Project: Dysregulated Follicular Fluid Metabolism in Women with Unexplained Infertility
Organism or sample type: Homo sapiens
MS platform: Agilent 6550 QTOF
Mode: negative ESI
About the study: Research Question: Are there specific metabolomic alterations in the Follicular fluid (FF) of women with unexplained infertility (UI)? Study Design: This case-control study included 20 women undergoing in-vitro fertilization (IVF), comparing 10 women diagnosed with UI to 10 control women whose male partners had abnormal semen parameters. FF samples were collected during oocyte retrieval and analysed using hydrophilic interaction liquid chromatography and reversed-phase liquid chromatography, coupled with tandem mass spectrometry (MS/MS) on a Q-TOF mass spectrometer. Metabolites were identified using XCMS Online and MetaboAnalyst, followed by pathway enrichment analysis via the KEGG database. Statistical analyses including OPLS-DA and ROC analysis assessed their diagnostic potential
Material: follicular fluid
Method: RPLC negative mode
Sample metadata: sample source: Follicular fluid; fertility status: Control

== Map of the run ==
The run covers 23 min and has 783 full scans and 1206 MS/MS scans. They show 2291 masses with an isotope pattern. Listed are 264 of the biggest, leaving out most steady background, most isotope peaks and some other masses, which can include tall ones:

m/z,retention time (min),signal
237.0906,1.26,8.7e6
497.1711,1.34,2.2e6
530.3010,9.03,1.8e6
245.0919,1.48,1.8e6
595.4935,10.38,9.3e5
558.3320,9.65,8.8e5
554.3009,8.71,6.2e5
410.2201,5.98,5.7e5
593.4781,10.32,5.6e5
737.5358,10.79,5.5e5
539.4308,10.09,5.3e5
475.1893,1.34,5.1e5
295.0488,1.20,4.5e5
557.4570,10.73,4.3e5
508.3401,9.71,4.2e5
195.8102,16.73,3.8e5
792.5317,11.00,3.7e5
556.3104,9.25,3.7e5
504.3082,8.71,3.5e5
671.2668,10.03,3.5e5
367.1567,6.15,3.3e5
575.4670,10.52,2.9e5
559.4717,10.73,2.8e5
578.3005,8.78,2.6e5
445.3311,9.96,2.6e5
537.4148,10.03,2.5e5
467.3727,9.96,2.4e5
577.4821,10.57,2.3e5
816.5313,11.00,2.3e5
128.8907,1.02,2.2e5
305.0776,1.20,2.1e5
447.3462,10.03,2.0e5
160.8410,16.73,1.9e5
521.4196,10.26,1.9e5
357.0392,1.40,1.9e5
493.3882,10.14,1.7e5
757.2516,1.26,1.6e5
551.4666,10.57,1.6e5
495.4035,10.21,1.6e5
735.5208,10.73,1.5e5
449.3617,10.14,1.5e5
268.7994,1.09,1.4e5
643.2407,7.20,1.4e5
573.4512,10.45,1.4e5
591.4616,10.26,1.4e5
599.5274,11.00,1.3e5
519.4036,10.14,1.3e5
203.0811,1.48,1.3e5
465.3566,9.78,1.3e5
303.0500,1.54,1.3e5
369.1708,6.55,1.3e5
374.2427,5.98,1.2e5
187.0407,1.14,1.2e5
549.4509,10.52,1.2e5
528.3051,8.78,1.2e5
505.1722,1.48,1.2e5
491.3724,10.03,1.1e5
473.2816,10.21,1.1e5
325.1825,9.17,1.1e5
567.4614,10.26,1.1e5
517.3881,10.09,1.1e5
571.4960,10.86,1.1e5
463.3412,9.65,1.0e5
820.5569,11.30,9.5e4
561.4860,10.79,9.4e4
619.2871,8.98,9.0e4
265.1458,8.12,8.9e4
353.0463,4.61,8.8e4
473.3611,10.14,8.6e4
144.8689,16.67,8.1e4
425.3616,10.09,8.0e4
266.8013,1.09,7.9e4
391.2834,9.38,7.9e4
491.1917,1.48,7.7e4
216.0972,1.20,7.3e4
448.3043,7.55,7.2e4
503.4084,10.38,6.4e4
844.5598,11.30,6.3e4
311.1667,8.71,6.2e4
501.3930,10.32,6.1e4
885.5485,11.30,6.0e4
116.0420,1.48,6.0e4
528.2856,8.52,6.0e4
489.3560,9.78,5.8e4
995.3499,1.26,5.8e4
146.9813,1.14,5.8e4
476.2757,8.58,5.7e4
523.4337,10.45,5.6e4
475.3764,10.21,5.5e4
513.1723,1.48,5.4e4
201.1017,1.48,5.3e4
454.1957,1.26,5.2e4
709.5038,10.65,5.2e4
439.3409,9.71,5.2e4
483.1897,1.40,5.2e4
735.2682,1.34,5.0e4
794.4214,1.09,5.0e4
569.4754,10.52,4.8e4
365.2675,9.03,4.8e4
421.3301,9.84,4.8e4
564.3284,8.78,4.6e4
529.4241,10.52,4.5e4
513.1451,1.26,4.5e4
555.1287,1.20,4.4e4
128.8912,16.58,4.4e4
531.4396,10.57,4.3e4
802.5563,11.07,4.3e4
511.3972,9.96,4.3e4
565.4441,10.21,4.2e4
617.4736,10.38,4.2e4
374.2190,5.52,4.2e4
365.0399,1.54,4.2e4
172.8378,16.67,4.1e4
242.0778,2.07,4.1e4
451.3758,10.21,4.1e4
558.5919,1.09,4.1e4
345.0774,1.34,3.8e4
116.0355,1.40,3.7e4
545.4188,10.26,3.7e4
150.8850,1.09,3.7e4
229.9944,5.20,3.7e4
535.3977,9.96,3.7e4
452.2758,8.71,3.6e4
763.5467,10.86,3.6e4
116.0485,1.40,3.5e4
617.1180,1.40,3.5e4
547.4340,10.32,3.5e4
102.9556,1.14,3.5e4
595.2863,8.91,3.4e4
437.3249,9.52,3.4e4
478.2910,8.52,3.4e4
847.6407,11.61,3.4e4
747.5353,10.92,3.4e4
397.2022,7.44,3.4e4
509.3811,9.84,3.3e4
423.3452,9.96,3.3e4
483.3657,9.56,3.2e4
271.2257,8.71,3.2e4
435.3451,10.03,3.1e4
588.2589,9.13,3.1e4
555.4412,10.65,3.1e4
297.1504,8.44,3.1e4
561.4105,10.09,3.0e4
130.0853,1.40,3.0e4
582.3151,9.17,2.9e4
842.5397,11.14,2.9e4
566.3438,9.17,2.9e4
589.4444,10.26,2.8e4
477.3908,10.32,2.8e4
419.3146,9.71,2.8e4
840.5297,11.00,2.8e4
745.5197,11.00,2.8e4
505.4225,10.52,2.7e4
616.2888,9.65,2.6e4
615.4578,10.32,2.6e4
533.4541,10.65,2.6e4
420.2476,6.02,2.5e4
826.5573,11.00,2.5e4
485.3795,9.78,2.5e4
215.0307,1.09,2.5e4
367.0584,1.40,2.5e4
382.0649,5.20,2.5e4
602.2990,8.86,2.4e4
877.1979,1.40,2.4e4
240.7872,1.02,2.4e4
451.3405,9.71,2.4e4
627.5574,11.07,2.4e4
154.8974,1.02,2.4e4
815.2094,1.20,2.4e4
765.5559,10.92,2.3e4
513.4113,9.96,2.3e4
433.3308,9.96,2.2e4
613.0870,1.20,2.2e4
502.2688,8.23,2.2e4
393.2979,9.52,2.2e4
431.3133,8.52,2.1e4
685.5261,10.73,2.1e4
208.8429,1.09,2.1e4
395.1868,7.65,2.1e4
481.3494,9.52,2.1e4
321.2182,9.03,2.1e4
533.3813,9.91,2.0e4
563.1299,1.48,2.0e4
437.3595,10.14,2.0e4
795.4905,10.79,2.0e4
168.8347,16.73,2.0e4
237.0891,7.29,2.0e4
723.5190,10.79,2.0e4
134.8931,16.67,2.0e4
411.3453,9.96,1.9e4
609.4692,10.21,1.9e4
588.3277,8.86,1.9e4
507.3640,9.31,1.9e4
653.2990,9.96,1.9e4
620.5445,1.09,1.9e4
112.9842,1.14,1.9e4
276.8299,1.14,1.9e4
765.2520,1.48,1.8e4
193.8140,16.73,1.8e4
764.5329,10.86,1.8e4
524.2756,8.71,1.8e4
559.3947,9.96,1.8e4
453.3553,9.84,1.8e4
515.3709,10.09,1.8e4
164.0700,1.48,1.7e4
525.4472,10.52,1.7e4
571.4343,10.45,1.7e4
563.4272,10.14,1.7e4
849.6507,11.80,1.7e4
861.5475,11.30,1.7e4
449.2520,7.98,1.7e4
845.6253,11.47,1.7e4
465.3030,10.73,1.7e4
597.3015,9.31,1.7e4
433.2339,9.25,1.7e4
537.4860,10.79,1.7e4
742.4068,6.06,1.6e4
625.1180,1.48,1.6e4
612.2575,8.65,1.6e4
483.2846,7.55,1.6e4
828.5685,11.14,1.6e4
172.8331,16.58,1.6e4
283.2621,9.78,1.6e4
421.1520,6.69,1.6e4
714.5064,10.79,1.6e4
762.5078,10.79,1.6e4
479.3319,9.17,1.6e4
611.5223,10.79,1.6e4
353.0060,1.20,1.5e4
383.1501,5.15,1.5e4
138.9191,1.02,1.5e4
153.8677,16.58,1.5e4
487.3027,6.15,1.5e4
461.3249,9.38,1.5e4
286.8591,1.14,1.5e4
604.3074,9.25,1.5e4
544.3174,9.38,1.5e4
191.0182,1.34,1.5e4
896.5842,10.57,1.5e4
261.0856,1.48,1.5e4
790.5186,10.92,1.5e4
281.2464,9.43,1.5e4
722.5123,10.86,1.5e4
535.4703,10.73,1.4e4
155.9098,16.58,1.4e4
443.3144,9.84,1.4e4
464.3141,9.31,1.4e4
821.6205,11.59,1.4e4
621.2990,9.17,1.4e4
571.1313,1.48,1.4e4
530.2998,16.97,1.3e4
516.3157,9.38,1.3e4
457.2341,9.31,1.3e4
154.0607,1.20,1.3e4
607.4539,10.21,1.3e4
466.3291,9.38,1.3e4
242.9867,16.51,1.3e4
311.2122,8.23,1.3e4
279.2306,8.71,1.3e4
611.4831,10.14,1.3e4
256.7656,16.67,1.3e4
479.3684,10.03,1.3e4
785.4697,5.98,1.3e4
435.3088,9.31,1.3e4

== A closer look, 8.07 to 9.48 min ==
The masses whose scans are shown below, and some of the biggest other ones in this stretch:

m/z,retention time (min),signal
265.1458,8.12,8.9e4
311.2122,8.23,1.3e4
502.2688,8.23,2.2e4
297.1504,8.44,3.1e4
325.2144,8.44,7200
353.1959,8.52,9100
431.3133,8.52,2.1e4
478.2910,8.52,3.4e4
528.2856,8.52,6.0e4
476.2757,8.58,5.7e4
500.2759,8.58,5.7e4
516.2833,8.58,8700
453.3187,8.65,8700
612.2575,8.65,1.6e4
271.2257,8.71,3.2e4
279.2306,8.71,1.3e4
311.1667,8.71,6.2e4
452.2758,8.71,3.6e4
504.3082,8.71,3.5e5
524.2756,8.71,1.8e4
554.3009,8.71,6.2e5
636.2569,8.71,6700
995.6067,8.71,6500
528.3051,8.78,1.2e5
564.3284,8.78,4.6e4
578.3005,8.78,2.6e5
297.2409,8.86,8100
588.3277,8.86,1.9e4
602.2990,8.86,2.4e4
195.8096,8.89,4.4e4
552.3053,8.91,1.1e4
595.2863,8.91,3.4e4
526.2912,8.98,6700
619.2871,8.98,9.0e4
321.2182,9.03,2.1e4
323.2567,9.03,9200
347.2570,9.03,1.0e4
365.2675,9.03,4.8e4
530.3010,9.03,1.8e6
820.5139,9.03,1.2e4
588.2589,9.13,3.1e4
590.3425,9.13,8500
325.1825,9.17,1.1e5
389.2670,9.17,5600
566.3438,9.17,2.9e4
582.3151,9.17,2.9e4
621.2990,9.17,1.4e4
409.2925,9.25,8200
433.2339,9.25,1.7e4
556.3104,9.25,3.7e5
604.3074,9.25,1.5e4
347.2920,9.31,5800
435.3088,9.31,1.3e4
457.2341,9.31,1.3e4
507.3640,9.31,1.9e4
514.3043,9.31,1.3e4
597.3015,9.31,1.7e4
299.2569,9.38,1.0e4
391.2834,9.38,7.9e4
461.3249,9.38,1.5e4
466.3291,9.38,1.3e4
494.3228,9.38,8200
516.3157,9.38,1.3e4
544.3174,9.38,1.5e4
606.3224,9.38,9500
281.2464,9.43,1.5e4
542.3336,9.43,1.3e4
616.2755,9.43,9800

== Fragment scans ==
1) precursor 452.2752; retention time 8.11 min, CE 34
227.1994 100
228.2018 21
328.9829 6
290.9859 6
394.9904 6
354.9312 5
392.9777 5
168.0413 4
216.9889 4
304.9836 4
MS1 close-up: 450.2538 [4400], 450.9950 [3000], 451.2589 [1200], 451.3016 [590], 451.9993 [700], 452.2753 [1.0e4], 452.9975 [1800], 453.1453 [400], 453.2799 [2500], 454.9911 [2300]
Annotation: Best ion formula, uncertain: C21H43NO7P-.
Peak assignments:
- 168.0413: C4H11NO4P-
- 227.1994: C14H27O2-

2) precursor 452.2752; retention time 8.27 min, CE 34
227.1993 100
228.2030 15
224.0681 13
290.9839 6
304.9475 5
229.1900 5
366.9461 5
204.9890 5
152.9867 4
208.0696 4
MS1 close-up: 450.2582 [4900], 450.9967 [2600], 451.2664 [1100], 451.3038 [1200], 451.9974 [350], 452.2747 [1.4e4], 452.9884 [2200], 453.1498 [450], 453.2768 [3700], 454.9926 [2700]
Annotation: Best ion formula, uncertain: C21H43NO7P-.
Peak assignments:
- 204.9890: C6H6O6P-
- 224.0681: C7H15NO5P-
- 227.1993: C14H27O2-
Possible structures for C21H44NO7P [M-H]- (probability):
- CCCCCCCCCCCCCC(=O)OCC(O)COP(=O)(O)OCCN(C)C 0.20
- CCCCCCCCCCCCCC(=O)OCC(CO)OP(=O)(O)OCCN(C)C 0.04
- other 0.76

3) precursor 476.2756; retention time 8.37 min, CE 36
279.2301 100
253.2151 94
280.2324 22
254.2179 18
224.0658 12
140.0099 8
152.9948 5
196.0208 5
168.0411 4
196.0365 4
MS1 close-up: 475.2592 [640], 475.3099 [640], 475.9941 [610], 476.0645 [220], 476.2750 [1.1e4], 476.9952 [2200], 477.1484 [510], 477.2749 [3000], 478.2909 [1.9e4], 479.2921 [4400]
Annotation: Lipid: LPE 18:2 (C23H44NO7P, [M-H]-).
Peak assignments:
- 140.0099: C2H7NO4P-
- 152.9948: C3H6O5P-
- 168.0411: C4H11NO4P-
- 196.0365: C5H11NO5P-
- 253.2151: C16H29O2-
- 279.2301: C18H31O2-

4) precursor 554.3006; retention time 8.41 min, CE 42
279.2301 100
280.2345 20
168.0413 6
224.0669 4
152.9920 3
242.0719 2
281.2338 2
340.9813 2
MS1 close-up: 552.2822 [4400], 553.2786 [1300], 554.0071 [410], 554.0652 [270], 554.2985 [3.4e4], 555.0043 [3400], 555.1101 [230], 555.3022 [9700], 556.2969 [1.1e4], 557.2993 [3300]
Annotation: A weak lead: LPC 18:2, C26H50NO7P, [M+Cl]-. This scan alone may not settle the call.
Peak assignments:
- 279.2301: C18H31O2-

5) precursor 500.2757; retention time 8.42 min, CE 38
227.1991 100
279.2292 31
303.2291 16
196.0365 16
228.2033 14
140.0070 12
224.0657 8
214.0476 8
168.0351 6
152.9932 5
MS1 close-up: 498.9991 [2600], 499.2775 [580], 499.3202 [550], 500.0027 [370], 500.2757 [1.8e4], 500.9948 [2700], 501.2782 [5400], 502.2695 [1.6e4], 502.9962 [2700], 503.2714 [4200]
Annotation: lysophosphatidylethanolamine; LPE 20:4; C25H44NO7P; [M-H]-. Double-bond position and branching are not determined.
Peak assignments:
- 196.0365: C5H11NO5P-
- 214.0476: C5H13NO6P-
- 227.1991: C14H27O2-
- 279.2292: C18H31O2-
- 303.2291: C20H31O2-

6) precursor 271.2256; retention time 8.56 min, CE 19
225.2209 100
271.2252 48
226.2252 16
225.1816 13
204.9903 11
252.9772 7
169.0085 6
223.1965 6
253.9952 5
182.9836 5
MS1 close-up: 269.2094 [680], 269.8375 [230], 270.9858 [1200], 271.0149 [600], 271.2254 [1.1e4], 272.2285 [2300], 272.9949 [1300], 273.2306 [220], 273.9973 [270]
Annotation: Ion formula C16H31O3-; adduct and structure open.
Peak assignments:
- 225.2209: C15H29O- loss of CH2O2
- 271.2252: precursor

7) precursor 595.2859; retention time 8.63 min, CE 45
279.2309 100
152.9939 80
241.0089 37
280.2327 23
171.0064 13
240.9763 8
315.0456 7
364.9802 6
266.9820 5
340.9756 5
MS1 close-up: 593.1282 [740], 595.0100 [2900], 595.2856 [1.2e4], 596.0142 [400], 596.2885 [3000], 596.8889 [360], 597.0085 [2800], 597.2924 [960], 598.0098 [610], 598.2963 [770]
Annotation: Fragments are those of a lysophosphatidylinositol. Mass fits LPI 18:2, C27H49O12P, as [M-H]-.
Peak assignments:
- 152.9939: C3H6O5P-
- 241.0089: C6H10O8P-
- 279.2309: C18H31O2-
- 315.0456: C9H16O10P-

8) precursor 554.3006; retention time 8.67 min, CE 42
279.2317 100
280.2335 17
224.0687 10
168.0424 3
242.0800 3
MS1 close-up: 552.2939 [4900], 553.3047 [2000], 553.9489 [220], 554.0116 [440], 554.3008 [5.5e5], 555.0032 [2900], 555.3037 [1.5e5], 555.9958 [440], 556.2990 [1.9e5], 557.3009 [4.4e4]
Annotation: Not annotated.

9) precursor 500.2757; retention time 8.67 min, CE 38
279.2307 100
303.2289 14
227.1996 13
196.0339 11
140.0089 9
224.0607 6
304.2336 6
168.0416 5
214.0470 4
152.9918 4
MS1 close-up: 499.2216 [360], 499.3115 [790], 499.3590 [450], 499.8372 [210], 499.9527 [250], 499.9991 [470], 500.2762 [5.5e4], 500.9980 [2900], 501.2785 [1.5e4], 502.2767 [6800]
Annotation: [M-H]- of LPE 20:4, C25H44NO7P (rule-based lipid annotation).
Peak assignments:
- 168.0416: C4H11NO4P-
- 214.0470: C5H13NO6P-
- 227.1996: C14H27O2-
- 279.2307: C18H31O2-
- 303.2289: C20H31O2-

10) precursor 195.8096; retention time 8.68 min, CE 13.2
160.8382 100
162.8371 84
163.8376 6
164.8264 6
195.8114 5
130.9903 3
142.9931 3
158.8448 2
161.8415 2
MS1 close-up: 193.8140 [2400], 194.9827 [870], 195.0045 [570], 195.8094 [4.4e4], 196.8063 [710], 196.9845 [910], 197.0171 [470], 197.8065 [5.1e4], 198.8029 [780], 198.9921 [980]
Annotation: Likely inorganic or metal-containing ion.

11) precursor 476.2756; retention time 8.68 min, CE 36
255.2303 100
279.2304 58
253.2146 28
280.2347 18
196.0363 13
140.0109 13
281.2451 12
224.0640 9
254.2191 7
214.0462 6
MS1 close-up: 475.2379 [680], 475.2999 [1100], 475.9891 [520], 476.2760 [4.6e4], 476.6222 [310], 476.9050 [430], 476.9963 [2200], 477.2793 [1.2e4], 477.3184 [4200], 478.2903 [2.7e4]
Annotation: LPE 18:2, C23H44NO7P, [M-H]-; lysophosphatidylethanolamine by its class-specific fragments.
Peak assignments:
- 140.0109: C2H7NO4P-
- 196.0363: C5H11NO5P-
- 214.0462: C5H13NO6P-
- 253.2146: C16H29O2-
- 255.2303: C16H31O2-
- 279.2304: C18H31O2-
- 281.2451: C18H33O2-

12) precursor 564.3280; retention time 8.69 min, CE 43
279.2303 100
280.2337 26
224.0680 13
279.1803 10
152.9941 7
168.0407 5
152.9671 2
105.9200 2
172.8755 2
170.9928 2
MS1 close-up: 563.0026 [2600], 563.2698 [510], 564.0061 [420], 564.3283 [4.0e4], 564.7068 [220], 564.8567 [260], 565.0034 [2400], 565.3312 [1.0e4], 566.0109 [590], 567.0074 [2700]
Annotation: This mass peaks at the same time as that of scan 4, and together they fit one molecule, C26H50NO7P, as [M+Cl]- there and [M+HCOO]- here. A weak lead: LPC 18:2, C26H50NO7P, [M+HCOO]-.
Peak assignments:
- 152.9941: C3H6O5P-
- 168.0407: C4H11NO4P-
- 224.0680: C7H15NO5P-
- 279.1803: C13H27O6-
- 279.2303: C18H31O2-

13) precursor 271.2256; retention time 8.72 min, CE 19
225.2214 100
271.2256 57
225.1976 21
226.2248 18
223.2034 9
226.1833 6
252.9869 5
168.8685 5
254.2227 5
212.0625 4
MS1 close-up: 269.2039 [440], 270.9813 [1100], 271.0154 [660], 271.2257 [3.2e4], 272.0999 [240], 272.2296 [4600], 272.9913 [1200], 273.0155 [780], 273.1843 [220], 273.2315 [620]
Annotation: Ion formula C16H31O3-; adduct and structure open.
Peak assignments:
- 225.2214: C15H29O- loss of CH2O2
- 271.2256: precursor

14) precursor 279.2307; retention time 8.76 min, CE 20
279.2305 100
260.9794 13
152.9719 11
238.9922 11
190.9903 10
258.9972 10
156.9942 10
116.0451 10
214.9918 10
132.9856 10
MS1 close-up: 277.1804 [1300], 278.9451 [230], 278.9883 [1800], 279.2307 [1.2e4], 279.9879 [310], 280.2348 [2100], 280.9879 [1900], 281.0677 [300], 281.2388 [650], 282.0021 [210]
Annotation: This mass peaks at the same time as that of scan 4, which has this ion among its fragments, so it may be a piece formed before the scan. Going by this scan only: Best ion formula, uncertain: C18H31O2-.

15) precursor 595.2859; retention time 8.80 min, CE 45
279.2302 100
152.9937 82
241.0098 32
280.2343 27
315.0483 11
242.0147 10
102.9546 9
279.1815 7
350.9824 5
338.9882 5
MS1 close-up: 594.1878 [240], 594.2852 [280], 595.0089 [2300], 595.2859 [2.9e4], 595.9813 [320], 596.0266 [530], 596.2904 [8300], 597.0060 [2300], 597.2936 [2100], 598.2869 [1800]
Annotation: Lipid: LPI 18:2 (C27H49O12P, [M-H]-).
Peak assignments:
- 152.9937: C3H6O5P-
- 241.0098: C6H10O8P-
- 279.2302: C18H31O2-
- 315.0483: C16H11O7-

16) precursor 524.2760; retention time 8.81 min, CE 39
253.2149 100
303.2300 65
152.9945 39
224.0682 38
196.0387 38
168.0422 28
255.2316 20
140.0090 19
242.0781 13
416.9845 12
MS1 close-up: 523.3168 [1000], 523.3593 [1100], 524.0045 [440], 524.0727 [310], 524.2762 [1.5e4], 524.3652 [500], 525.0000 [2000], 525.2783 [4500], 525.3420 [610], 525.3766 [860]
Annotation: Not annotated.

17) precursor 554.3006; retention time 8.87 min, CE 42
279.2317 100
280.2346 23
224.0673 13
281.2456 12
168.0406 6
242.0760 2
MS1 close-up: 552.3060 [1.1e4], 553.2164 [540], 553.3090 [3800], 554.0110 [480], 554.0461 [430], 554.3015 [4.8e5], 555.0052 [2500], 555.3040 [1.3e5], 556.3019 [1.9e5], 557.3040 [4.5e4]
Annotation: No confident match or formula.

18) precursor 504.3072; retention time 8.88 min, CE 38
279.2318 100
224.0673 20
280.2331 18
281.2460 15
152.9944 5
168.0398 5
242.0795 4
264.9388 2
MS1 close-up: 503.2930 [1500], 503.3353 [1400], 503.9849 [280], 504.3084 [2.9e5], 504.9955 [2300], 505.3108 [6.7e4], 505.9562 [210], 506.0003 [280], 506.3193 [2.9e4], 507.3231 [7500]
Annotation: Ion C25H47NO7P-, likely [M-H]- of C25H48NO7P; structure open.
Peak assignments:
- 152.9944: C3H6O5P-
- 224.0673: C7H15NO5P-
- 279.2318: C18H31O2-
- 281.2460: C18H33O2-
Possible structures for C25H48NO7P [M-H]- (probability):
- CCCCCC=CCC=CCCCCCCCC(=O)OCC(O)COP(=O)(O)OCCN(C)C (in silico) 0.13
- CCCCCC=CCC=CCCCCCCCC(=O)OC(CO)COP(=O)(O)OCCN(C)C 0.13
- other 0.74

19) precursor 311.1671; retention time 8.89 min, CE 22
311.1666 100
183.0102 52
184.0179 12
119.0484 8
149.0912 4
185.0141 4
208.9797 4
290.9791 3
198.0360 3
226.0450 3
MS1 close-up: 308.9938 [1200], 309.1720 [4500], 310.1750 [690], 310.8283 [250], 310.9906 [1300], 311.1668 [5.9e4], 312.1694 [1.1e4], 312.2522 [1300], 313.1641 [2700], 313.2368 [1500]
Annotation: Ion C17H27O3S-, likely [M-H]- of C17H28O3S; structure open. Class: Benzene and substituted derivatives. This scan alone may not settle the call.
Peak assignments:
- 119.0484: C8H7O-
- 183.0102: C8H7O3S-
- 184.0179: C8H8O3S-•
- 311.1666: precursor
Possible structures for C17H28O3S [M-H]- (probability):
- 4-undecan-3-ylbenzenesulfonic acid, CCCCCCCCC(CC)c1ccc(S(=O)(=O)O)cc1 0.12
- 4-undecan-6-ylbenzenesulfonic acid, CCCCCC(CCCCC)c1ccc(S(=O)(=O)O)cc1 0.10
- C11-LAS, CCCCCCC(CCCC)c1ccc(S(=O)(=O)O)cc1 0.06
- 4-undecan-2-ylbenzenesulfonic acid, CCCCCCCCCC(C)c1ccc(S(=O)(=O)O)cc1 0.06
- other 0.66

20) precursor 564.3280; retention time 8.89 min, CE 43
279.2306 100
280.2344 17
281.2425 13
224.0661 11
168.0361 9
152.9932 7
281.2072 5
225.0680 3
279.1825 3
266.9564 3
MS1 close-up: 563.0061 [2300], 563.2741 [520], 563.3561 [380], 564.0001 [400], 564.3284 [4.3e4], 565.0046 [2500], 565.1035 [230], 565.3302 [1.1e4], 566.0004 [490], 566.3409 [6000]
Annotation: This mass peaks at the same time as that of scan 4, and together they fit one molecule, C26H50NO7P, as [M+Cl]- there and [M+HCOO]- here. A weak lead: LPC 18:2, C26H50NO7P, [M+HCOO]-.
Peak assignments:
- 224.0661: C11H12O5-•
- 279.2306: C18H31O2-

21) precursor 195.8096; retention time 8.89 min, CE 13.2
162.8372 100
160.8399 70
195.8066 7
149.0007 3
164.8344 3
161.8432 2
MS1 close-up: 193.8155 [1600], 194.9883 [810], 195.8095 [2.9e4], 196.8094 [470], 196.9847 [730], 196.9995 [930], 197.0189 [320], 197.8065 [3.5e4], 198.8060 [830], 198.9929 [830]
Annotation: Likely inorganic or metal-containing ion.

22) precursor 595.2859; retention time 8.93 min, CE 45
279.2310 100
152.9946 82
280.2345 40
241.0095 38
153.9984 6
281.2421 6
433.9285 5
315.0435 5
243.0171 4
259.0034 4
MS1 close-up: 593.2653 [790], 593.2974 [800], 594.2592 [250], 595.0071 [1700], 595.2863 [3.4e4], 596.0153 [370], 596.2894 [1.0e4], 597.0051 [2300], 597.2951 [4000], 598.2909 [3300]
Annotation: LPI 18:2, C27H49O12P, [M-H]-; lysophosphatidylinositol by its class-specific fragments.
Peak assignments:
- 152.9946: C3H6O5P-
- 241.0095: C6H10O8P-
- 279.2310: C18H31O2-

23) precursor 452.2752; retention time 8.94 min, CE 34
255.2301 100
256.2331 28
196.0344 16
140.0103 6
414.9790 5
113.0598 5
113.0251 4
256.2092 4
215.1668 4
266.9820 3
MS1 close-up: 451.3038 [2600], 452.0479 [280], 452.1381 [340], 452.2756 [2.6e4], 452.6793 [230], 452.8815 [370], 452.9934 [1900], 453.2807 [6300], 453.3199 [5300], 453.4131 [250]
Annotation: lysophosphatidylethanolamine; LPE 16:0; C21H44NO7P; [M-H]-.
Peak assignments:
- 113.0598: C6H9O2-
- 140.0103: C2H7NO4P-
- 255.2301: C16H31O2-

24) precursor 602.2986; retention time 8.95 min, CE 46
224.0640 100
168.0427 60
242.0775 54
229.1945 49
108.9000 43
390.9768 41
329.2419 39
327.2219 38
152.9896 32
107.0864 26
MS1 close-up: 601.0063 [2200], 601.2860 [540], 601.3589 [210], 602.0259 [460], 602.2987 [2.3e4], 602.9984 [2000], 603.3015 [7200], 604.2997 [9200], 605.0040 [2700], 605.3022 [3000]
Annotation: By mass alone: 107.0864 C8H11-.

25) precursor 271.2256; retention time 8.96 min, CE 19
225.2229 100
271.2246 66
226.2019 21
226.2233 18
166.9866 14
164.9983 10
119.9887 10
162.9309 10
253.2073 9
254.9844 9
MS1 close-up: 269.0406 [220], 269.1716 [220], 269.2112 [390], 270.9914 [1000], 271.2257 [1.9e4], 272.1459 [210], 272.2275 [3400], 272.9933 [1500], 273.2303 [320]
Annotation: Ion formula C16H31O3-; adduct and structure open.

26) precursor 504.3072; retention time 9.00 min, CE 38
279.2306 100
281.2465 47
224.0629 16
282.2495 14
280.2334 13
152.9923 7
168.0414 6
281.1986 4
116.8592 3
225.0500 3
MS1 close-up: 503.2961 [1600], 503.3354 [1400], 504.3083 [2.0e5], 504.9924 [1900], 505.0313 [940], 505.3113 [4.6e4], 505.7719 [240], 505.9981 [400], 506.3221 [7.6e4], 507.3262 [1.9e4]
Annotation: Best ion formula, uncertain: C25H47NO7P-. This ion alone may not settle the call.
Peak assignments:
- 168.0414: C4H11NO4P-
- 279.2306: C18H31O2-
- 281.2465: C18H33O2-

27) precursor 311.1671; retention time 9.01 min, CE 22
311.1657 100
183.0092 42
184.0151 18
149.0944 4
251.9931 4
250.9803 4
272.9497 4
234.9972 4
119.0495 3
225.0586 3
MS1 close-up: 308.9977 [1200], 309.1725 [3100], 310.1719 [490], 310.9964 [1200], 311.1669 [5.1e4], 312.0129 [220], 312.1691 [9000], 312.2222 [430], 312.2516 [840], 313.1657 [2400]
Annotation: Ion C17H27O3S-, likely [M-H]- of C17H28O3S; structure open.

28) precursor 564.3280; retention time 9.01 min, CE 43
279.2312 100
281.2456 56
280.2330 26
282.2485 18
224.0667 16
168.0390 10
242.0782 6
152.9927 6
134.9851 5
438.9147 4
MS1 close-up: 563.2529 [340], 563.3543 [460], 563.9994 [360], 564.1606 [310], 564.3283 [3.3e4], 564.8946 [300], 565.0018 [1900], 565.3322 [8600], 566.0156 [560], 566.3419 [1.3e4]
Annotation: This mass peaks at the same time as that of scan 4, and together they fit one molecule, C26H50NO7P, as [M+Cl]- there and [M+HCOO]- here. A weak lead: LPC 18:2, C26H50NO7P, [M+HCOO]-. This scan alone may not settle the call.
Peak assignments:
- 134.9851: C3H4O4P-
- 224.0667: C7H15NO5P-
- 242.0782: C7H17NO6P-
- 279.2312: C18H31O2-
- 281.2456: C18H33O2-

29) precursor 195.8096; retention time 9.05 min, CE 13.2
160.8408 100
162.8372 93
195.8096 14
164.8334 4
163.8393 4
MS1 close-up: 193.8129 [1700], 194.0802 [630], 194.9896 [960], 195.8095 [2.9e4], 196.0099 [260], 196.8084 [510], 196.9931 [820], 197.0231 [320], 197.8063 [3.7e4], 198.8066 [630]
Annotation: Likely inorganic or metal-containing ion.

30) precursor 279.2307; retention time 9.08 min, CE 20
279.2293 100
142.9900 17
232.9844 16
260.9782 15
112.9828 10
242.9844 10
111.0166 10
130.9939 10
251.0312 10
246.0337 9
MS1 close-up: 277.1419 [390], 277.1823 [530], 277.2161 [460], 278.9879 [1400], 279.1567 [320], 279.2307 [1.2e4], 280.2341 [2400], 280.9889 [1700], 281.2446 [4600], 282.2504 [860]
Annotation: This mass peaks at the same time as that of scan 4, which has this ion among its fragments, so it may be a piece broken off in the ion source. Going by this scan only: Best ion formula, uncertain: C18H31O2-.

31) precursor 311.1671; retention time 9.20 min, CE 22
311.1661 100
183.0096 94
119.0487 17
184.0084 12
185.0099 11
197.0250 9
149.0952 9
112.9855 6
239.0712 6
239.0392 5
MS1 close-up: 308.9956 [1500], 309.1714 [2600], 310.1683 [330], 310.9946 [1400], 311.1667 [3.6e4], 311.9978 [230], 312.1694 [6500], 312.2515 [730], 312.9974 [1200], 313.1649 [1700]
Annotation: Tentatively C11-LAS, CCCCCCC(CCCC)c1ccc(S(=O)(=O)O)cc1 or a related isomer (C17H28O3S, [M-H]-).
Peak assignments:
- 119.0487: C8H7O-
- 149.0952: C10H13O-
- 183.0096: C8H7O3S-
- 197.0250: C9H9O3S-
- 311.1661: precursor
Possible structures for C17H28O3S [M-H]- (probability):
- C11-LAS, CCCCCCC(CCCC)c1ccc(S(=O)(=O)O)cc1 0.13
- 4-undecan-3-ylbenzenesulfonic acid, CCCCCCCCC(CC)c1ccc(S(=O)(=O)O)cc1 0.05
- other 0.82

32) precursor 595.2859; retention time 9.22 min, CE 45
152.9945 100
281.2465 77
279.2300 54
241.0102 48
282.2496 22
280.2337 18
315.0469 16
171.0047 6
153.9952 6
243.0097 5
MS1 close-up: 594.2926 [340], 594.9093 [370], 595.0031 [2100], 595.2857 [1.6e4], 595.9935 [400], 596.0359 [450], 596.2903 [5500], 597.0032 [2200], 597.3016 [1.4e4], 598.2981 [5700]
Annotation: Fragments are those of a lysophosphatidylinositol. Mass fits LPI 18:2, C27H49O12P, as [M-H]-.
Peak assignments:
- 152.9945: C3H6O5P-
- 171.0047: C3H8O6P-
- 241.0102: C6H10O8P-
- 279.2300: C18H31O2-
- 281.2465: C18H33O2-

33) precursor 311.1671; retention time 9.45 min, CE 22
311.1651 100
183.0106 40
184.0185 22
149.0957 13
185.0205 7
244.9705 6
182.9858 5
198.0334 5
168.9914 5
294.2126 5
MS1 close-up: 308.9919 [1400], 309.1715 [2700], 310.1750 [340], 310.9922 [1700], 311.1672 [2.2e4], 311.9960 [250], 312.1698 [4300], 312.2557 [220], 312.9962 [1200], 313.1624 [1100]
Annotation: Ion C17H27O3S-, likely [M-H]- of C17H28O3S; structure open.
Peak assignments:
- 149.0957: C10H13O-
- 183.0106: C8H7O3S-
- 184.0185: C8H8O3S-•
- 198.0334: C9H10O3S-•
- 311.1651: precursor
Possible structures for C17H28O3S [M-H]- (probability):
- 4-undecylbenzenesulfonic acid, CCCCCCCCCCCc1ccc(S(=O)(=O)O)cc1 0.29
- other 0.71

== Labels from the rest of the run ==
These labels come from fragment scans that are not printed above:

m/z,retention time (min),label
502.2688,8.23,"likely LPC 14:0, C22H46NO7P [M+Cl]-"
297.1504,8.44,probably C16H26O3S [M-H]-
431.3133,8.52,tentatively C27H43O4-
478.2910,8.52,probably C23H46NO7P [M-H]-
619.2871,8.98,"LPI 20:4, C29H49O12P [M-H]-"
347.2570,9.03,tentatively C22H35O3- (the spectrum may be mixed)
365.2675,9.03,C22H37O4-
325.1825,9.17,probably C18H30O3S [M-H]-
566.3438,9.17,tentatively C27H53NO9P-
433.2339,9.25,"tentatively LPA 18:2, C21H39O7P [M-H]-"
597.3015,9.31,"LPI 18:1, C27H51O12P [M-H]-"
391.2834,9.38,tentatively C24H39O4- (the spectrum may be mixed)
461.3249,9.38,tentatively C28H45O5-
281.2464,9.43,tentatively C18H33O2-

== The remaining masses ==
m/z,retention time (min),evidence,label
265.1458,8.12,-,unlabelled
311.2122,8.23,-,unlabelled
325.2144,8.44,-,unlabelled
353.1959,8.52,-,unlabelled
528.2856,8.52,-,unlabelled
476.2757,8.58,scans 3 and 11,"LPE 18:2, C23H44NO7P [M-H]-"
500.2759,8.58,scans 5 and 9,"LPE 20:4, C25H44NO7P [M-H]-"
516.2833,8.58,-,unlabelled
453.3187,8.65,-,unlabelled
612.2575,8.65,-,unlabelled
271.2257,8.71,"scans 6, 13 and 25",C16H31O3-
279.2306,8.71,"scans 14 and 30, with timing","C18H31O2-, probably an in-source fragment of the molecule that gives 564.3284 (tentatively LPC 18:2)"
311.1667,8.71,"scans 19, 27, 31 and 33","tentatively C11-LAS or an isomer, C17H28O3S [M-H]-, usually a lab contaminant"
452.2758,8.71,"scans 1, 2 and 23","LPE 16:0, C21H44NO7P [M-H]-"
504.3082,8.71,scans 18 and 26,probably C25H48NO7P [M-H]-
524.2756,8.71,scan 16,unlabelled
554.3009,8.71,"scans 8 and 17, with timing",probably [M+Cl]- of the molecule that gives 564.3284 (tentatively LPC 18:2)
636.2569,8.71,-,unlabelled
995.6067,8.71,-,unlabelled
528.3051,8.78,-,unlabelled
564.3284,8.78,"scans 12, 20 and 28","tentatively LPC 18:2, C26H50NO7P [M+HCOO]-"
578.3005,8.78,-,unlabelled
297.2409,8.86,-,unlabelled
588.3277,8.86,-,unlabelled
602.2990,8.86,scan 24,unlabelled
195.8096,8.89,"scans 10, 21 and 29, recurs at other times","probably an inorganic or metal-containing ion (perhaps background, or a peak's tail)"
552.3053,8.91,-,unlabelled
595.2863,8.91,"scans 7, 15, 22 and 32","LPI 18:2, C27H49O12P [M-H]-"
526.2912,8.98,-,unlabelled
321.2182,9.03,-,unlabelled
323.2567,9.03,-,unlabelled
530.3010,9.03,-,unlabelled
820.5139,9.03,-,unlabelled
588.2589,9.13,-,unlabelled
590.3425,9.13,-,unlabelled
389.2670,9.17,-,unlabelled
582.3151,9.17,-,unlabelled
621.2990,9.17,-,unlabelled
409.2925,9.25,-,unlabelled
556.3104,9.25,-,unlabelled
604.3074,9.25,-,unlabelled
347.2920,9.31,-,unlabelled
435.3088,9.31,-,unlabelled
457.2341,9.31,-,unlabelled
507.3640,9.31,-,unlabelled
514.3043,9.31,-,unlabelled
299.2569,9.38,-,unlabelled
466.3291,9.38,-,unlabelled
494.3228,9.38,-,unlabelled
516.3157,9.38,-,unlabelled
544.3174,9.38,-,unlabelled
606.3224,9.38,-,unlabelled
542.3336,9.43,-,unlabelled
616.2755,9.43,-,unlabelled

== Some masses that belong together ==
- At 8.78 min, 3 masses probably come from one molecule, tentatively LPC 18:2 (C26H50NO7P): 564.3284 [M+HCOO]-, 554.3009 [M+Cl]- and 279.2306 fragment.